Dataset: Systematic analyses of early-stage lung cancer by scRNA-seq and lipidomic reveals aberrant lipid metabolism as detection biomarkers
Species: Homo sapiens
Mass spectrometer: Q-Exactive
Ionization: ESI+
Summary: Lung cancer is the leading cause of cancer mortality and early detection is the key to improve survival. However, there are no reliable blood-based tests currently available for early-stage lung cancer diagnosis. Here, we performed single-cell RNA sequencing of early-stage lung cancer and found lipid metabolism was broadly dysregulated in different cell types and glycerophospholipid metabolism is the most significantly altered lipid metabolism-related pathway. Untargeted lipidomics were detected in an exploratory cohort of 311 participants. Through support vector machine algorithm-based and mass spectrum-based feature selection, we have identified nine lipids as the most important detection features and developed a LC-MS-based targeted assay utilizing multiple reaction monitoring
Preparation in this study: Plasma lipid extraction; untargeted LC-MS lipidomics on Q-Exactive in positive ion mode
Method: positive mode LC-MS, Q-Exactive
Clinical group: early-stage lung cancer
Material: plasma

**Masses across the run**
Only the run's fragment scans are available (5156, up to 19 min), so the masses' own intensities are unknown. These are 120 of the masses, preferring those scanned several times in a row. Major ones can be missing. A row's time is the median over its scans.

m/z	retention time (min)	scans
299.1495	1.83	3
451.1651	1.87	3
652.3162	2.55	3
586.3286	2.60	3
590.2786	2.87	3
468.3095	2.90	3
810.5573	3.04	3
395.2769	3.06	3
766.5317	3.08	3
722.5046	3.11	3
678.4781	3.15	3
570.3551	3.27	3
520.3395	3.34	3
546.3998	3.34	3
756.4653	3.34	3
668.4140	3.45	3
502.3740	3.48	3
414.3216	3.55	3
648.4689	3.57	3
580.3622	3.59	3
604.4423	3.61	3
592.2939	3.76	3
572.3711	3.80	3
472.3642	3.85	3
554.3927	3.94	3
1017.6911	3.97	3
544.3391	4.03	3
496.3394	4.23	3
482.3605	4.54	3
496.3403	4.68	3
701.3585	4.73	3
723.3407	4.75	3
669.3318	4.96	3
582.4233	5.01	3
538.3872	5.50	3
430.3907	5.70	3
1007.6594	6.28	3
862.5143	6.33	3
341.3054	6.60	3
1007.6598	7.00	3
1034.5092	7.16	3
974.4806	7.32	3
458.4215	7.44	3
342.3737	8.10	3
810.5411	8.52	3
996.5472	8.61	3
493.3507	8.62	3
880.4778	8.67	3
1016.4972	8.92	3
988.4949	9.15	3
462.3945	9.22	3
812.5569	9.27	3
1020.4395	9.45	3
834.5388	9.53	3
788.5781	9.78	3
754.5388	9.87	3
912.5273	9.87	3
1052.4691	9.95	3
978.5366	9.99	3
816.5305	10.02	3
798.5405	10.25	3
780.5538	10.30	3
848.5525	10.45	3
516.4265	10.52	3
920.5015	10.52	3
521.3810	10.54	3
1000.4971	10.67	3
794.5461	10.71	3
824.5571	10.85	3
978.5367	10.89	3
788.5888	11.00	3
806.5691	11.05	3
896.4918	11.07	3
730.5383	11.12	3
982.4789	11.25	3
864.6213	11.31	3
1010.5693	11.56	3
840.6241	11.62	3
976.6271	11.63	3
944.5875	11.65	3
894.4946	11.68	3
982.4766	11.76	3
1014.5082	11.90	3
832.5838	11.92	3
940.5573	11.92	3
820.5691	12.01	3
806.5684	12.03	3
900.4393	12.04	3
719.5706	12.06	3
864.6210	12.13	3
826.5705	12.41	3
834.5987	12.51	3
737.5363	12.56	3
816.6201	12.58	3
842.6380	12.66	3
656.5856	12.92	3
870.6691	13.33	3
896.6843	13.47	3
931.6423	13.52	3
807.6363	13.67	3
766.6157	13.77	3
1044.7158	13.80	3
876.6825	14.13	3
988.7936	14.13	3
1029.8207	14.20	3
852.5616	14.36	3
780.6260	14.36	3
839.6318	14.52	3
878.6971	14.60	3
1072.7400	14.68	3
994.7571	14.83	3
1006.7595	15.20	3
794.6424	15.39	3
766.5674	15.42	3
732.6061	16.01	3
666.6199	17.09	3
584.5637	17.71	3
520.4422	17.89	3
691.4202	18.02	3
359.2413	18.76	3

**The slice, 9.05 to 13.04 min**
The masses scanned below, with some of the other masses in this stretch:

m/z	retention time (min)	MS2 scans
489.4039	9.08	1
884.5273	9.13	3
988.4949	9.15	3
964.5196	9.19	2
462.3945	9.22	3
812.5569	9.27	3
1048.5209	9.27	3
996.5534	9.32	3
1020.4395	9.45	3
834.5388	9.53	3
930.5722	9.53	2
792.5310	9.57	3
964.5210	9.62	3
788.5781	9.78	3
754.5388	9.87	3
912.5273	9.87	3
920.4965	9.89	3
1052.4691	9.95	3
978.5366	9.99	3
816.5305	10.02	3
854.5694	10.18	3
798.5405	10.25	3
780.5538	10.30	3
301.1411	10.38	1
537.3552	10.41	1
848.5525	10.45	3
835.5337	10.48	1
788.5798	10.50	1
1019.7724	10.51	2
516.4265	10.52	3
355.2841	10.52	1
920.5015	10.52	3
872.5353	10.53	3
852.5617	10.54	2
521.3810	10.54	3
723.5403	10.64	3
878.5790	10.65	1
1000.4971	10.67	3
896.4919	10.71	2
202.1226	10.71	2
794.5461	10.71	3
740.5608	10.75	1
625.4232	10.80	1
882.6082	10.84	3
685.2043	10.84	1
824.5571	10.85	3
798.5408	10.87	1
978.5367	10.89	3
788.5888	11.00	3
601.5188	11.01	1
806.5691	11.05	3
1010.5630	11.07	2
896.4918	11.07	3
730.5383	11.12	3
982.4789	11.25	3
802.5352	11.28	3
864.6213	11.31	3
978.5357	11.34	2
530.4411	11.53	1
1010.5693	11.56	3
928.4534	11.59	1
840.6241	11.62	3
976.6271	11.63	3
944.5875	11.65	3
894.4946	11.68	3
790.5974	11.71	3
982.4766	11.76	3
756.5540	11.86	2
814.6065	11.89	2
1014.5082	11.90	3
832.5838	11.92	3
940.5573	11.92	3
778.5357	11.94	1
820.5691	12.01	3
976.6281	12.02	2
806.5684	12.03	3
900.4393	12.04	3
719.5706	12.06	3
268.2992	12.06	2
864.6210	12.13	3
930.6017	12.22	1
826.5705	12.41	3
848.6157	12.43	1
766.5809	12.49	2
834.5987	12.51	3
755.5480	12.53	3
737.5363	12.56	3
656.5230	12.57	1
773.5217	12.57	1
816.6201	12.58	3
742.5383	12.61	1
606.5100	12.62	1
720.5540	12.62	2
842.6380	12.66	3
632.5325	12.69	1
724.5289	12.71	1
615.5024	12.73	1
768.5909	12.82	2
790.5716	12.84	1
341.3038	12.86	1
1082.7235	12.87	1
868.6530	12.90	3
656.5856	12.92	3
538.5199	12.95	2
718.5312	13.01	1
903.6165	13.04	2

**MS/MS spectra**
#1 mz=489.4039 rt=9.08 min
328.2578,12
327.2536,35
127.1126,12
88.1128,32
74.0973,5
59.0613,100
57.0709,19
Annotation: By mass alone: 88.1128 C5H14N+, 59.0613 C2H7N2+, 57.0709 C4H9+.

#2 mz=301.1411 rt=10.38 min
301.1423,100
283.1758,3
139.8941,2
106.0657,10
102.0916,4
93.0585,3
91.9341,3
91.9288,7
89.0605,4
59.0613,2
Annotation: By mass alone: 106.0657 C7H8N+, 89.0605 C4H9O2+, 59.0613 C2H7N2+. Often a marker: 89.0605 (polyethylene glycol unit); isomers are possible.

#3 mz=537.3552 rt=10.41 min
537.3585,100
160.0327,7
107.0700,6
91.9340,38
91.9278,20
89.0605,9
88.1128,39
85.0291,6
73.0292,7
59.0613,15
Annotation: Best ion formula, uncertain: C29H54KO6+. This ion alone may not settle the call. Some main peaks are unassigned, so the spectrum may be mixed.

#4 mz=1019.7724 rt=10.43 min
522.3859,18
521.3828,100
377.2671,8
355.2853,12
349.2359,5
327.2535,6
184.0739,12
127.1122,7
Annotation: Composition C58H108NaO12+; not identified further. Some main peaks are unassigned, so the spectrum may be mixed.

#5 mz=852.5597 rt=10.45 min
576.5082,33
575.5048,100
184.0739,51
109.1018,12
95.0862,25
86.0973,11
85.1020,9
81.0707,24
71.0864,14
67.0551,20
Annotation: Composition C43H83NO13P+; not identified further. Estimated probability 0.97. Class: Glycerophospholipids. A better scan would help confirm this.

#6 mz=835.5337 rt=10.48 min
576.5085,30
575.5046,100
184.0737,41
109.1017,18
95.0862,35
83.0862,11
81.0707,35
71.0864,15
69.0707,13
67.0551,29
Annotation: By mass alone: 109.1017 C8H13+, 95.0862 C7H11+, 81.0707 C6H9+, 71.0864 C5H11+, 67.0551 C5H7+.

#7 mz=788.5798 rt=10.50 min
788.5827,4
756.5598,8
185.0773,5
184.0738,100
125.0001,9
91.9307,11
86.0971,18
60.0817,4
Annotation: Best ion formula, uncertain: C43H83NO9P+.

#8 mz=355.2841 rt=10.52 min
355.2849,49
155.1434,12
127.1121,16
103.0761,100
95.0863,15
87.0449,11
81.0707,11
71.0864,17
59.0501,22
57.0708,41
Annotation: Composition C21H39O4+; not identified further. A better scan would help confirm this. Estimated probability 0.96.

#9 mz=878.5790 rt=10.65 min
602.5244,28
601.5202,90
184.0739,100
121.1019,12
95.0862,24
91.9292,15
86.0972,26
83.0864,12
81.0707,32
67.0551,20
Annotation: Best ion formula, uncertain: C45H85NO13P+. Estimated probability 0.58.

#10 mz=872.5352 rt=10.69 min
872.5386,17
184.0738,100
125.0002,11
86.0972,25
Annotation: Best ion formula, uncertain: C47H80NNaO10P+. This ion alone may not settle the call. Estimated probability 0.67.

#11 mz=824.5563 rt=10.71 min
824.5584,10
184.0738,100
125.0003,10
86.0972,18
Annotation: Probably PC 36:2, C44H84NO8P, as [M+K]+. This ion alone may not settle the call. Estimated probability 0.80.

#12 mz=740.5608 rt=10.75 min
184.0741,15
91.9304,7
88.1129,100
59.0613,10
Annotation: By mass alone: 88.1129 C5H14N+, 59.0613 C2H7N2+.

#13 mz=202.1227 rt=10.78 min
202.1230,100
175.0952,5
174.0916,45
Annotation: [M+H]+ of C13H15NO; best candidate, uncertain: 6-ethoxy-2,4-dimethylquinoline, CCOc1ccc2nc(C)cc(C)c2c1. Estimated probability 0.66.
Possible structures for C13H15NO [M+H]+ (probability):
6-ethoxy-2,4-dimethylquinoline, CCOc1ccc2nc(C)cc(C)c2c1 (0.66)
something else (0.34)

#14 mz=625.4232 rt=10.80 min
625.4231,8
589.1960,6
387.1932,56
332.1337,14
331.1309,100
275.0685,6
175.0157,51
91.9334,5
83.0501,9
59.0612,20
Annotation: By mass alone: 83.0501 C5H7O+, 59.0612 C2H7N2+.

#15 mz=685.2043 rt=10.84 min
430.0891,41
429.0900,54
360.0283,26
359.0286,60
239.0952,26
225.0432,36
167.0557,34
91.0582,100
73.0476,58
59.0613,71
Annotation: Likely siloxane background ion. Estimated probability 0.95.

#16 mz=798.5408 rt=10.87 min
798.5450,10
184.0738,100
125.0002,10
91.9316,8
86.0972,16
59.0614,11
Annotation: By mass alone: 86.0972 C5H12N+, 59.0614 C2H7N2+.

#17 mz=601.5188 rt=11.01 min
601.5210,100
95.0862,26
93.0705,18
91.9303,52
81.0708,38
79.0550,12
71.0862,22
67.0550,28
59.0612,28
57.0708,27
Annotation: Composition C39H69O4+; not identified further. Estimated probability 0.95. Class: Glycerolipids. A better scan would help confirm this.

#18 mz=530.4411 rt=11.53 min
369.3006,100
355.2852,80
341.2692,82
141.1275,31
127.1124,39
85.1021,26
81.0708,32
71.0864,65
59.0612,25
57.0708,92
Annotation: Composition C30H60NO6+; not identified further. Estimated probability 1.00. Class: Glycerolipids.

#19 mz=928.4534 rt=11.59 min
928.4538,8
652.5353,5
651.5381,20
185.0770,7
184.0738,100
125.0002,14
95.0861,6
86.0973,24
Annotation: By mass alone: 95.0861 C7H11+, 86.0973 C5H12N+.

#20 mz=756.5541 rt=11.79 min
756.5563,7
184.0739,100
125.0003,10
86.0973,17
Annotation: Lipid: PC 34:3 (C42H78NO8P, [M+H]+). Sum composition; the individual chains are not resolved.

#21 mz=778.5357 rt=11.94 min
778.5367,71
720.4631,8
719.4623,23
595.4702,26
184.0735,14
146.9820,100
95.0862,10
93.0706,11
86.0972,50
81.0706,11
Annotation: Comes out with scan 20, and together they fit one molecule, C42H78NO8P, as [M+H]+ there and [M+Na]+ here. The ion is then C42H78NNaO8P+.

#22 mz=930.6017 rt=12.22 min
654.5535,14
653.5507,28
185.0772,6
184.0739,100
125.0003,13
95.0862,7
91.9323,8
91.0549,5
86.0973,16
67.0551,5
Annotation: By mass alone: 95.0862 C7H11+, 91.0549 C7H7+, 86.0973 C5H12N+.

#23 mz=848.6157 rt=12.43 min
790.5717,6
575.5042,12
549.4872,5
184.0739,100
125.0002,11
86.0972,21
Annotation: Composition C49H87NO8P+; not identified further. Estimated probability 0.99.

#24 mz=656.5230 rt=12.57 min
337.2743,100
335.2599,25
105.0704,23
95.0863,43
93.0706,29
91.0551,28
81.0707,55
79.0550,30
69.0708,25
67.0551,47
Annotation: C41H70NO5+; most likely C41H66O5 as [M+NH4]+. No structure assigned. Estimated probability 0.96. Class: Glycerolipids.

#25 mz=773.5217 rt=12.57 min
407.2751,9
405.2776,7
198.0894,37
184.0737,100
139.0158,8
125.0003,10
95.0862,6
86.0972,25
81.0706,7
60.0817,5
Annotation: By mass alone: 95.0862 C7H11+, 86.0972 C5H12N+, 81.0706 C6H9+, 60.0817 C3H10N+.

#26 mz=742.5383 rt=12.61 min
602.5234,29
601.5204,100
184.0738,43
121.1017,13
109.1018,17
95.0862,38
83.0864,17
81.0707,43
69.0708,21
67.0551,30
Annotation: Composition C39H78NNaO8P+; not identified further. Estimated probability 0.94. Class: Glycerophospholipids. This ion alone may not settle the call.

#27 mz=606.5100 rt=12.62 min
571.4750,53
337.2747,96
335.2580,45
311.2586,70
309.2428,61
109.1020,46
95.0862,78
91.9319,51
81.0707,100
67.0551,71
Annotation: Fragments are those of a diacylglycerol. Mass fits DG 34:4, C37H64O5, as [M+NH4]+. Sum composition; the individual chains are not resolved.

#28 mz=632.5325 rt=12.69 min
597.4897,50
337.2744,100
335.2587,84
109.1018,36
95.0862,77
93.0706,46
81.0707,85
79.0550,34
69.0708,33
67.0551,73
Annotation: By mass alone: 109.1018 C8H13+, 95.0862 C7H11+, 93.0706 C7H9+, 81.0707 C6H9+, 67.0551 C5H7+.

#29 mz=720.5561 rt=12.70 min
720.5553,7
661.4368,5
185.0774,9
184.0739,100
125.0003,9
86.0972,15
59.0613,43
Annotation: Lipid: PC 31:0 (C39H78NO8P, [M+H]+).

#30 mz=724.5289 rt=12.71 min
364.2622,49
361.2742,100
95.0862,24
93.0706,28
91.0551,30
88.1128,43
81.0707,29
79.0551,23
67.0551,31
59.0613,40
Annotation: Composition C41H75NO7P+; not identified further. Estimated probability 0.99. Class: Glycerophospholipids.

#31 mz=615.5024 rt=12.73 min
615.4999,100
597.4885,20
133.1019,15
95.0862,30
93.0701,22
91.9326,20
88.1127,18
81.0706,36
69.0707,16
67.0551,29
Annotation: C39H67O5+; most likely C39H66O5 as [M+H]+. No structure assigned. Estimated probability 0.87. Class: Glycerolipids.

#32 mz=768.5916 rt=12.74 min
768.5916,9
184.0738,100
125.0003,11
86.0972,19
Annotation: [M+H]+ of PC O-36:4, C44H82NO7P (rule-based lipid annotation).

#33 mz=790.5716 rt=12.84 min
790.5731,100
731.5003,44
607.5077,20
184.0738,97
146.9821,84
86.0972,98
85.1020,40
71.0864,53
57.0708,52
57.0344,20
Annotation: Appears at about the same time as scan 32, and together they fit one molecule, C44H82NO7P, as [M+H]+ there and [M+Na]+ here. So this ion is probably C44H82NNaO7P+.

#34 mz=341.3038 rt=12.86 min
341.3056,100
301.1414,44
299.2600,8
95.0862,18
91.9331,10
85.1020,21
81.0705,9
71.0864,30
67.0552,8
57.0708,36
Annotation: Best ion formula, uncertain: C21H41O3+. Possibly formed in the source. Estimated probability 0.79.

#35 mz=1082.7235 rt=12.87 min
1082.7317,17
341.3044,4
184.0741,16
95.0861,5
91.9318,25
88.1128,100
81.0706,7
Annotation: By mass alone: 88.1128 C5H14N+, 81.0706 C6H9+.

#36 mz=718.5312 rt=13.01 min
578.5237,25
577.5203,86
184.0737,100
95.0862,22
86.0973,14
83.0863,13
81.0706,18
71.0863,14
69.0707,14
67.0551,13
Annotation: Composition C39H77NO8P+; not identified further. Estimated probability 0.98. Class: Glycerophospholipids.

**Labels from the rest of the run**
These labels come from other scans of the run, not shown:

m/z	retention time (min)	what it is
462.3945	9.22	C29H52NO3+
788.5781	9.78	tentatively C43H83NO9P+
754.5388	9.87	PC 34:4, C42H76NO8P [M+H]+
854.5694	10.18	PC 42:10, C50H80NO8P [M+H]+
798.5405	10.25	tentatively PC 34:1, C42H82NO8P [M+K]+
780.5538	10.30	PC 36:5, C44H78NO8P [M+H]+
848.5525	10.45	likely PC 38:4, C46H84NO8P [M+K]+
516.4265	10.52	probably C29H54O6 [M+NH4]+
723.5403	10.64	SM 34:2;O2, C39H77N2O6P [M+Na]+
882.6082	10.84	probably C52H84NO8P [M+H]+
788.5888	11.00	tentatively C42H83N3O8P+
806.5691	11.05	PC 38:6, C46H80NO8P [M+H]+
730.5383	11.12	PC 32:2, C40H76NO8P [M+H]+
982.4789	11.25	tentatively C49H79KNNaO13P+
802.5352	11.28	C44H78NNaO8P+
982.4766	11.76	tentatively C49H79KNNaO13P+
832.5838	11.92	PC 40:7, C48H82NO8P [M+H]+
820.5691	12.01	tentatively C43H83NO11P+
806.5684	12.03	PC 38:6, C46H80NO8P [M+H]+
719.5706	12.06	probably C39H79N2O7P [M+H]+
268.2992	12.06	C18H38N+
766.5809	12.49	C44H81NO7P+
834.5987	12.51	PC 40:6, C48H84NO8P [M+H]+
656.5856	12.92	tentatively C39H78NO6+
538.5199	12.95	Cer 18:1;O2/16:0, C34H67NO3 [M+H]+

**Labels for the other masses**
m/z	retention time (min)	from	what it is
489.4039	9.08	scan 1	unknown
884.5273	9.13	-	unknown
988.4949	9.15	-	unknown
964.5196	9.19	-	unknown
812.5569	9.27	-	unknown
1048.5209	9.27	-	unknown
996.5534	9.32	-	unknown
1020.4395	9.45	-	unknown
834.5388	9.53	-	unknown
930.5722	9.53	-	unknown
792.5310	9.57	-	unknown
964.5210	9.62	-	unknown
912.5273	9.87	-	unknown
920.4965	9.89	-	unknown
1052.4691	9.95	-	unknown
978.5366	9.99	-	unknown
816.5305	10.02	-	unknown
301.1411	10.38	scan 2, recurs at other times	unknown (perhaps background, or a peak's tail)
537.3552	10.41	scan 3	tentatively C29H54KO6+ (the spectrum may be mixed)
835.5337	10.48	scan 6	unknown
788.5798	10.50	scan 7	tentatively C43H83NO9P+
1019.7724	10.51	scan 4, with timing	probably [2M+Na]+ of the molecule that gives 516.4265 (C29H54O6)
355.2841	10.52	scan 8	probably C21H39O4+
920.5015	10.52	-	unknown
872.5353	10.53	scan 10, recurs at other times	tentatively C47H80NNaO10P+ (perhaps background, or a peak's tail)
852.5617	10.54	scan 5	probably C43H83NO13P+
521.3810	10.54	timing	probably [M+Na]+ of the molecule that gives 516.4265 (C29H54O6)
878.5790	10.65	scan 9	tentatively C45H85NO13P+
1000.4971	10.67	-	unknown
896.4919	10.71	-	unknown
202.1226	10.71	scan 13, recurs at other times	tentatively 6-ethoxy-2,4-dimethylquinoline, C13H15NO [M+H]+ (perhaps background, or a peak's tail)
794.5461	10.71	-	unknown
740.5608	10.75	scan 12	unknown
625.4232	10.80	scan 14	unknown
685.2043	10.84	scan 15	probably a siloxane background ion
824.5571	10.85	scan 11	likely PC 36:2, C44H84NO8P [M+K]+
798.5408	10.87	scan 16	unknown
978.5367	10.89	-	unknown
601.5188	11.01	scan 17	probably C39H69O4+
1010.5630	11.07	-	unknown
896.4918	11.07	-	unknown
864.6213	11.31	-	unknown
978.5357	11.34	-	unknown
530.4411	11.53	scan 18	C30H60NO6+
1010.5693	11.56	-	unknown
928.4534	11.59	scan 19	unknown
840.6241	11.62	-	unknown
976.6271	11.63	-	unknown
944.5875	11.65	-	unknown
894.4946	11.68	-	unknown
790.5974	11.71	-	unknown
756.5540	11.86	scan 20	PC 34:3, C42H78NO8P [M+H]+
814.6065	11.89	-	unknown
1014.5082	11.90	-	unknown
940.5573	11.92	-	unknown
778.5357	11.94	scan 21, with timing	probably [M+Na]+ of the molecule that gives 756.5540 (PC 34:3)
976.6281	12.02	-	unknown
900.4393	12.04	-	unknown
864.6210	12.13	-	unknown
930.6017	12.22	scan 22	unknown
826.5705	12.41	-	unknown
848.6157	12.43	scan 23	C49H87NO8P+
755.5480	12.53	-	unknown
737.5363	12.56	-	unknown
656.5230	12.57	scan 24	probably C41H66O5 [M+NH4]+
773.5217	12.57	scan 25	unknown
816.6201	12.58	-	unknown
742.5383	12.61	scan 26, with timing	probably [M+Na]+ of the molecule that gives 720.5540 (PC 31:0)
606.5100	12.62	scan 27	DG 34:4, C37H64O5 [M+NH4]+
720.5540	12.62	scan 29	PC 31:0, C39H78NO8P [M+H]+
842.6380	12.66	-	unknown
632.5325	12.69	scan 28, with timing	probably [M+NH4]+ of the molecule that gives 615.5024 (C39H66O5)
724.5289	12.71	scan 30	C41H75NO7P+
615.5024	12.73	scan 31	probably C39H66O5 [M+H]+
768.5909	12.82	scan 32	PC O-36:4, C44H82NO7P [M+H]+
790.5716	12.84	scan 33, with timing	probably [M+Na]+ of the molecule that gives 768.5909 (PC O-36:4)
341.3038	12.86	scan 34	tentatively C21H41O3+
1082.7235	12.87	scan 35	unknown
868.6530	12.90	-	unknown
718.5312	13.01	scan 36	C39H77NO8P+
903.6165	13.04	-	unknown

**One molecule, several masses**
- At 10.52 min, 3 masses probably come from one molecule, C29H54O6: 516.4265 [M+NH4]+, 521.3810 [M+Na]+ and 1019.7724 [2M+Na]+.
- At 11.86 min, 2 masses probably come from one molecule, PC 34:3 (C42H78NO8P): 756.5540 [M+H]+ and 778.5357 [M+Na]+.
- At 12.62 min, 2 masses probably come from one molecule, PC 31:0 (C39H78NO8P): 720.5540 [M+H]+ and 742.5383 [M+Na]+.
- At 12.73 min, 2 masses probably come from one molecule, C39H66O5: 615.5024 [M+H]+ and 632.5325 [M+NH4]+.
- At 12.82 min, 2 masses probably come from one molecule, PC O-36:4 (C44H82NO7P): 768.5909 [M+H]+ and 790.5716 [M+Na]+.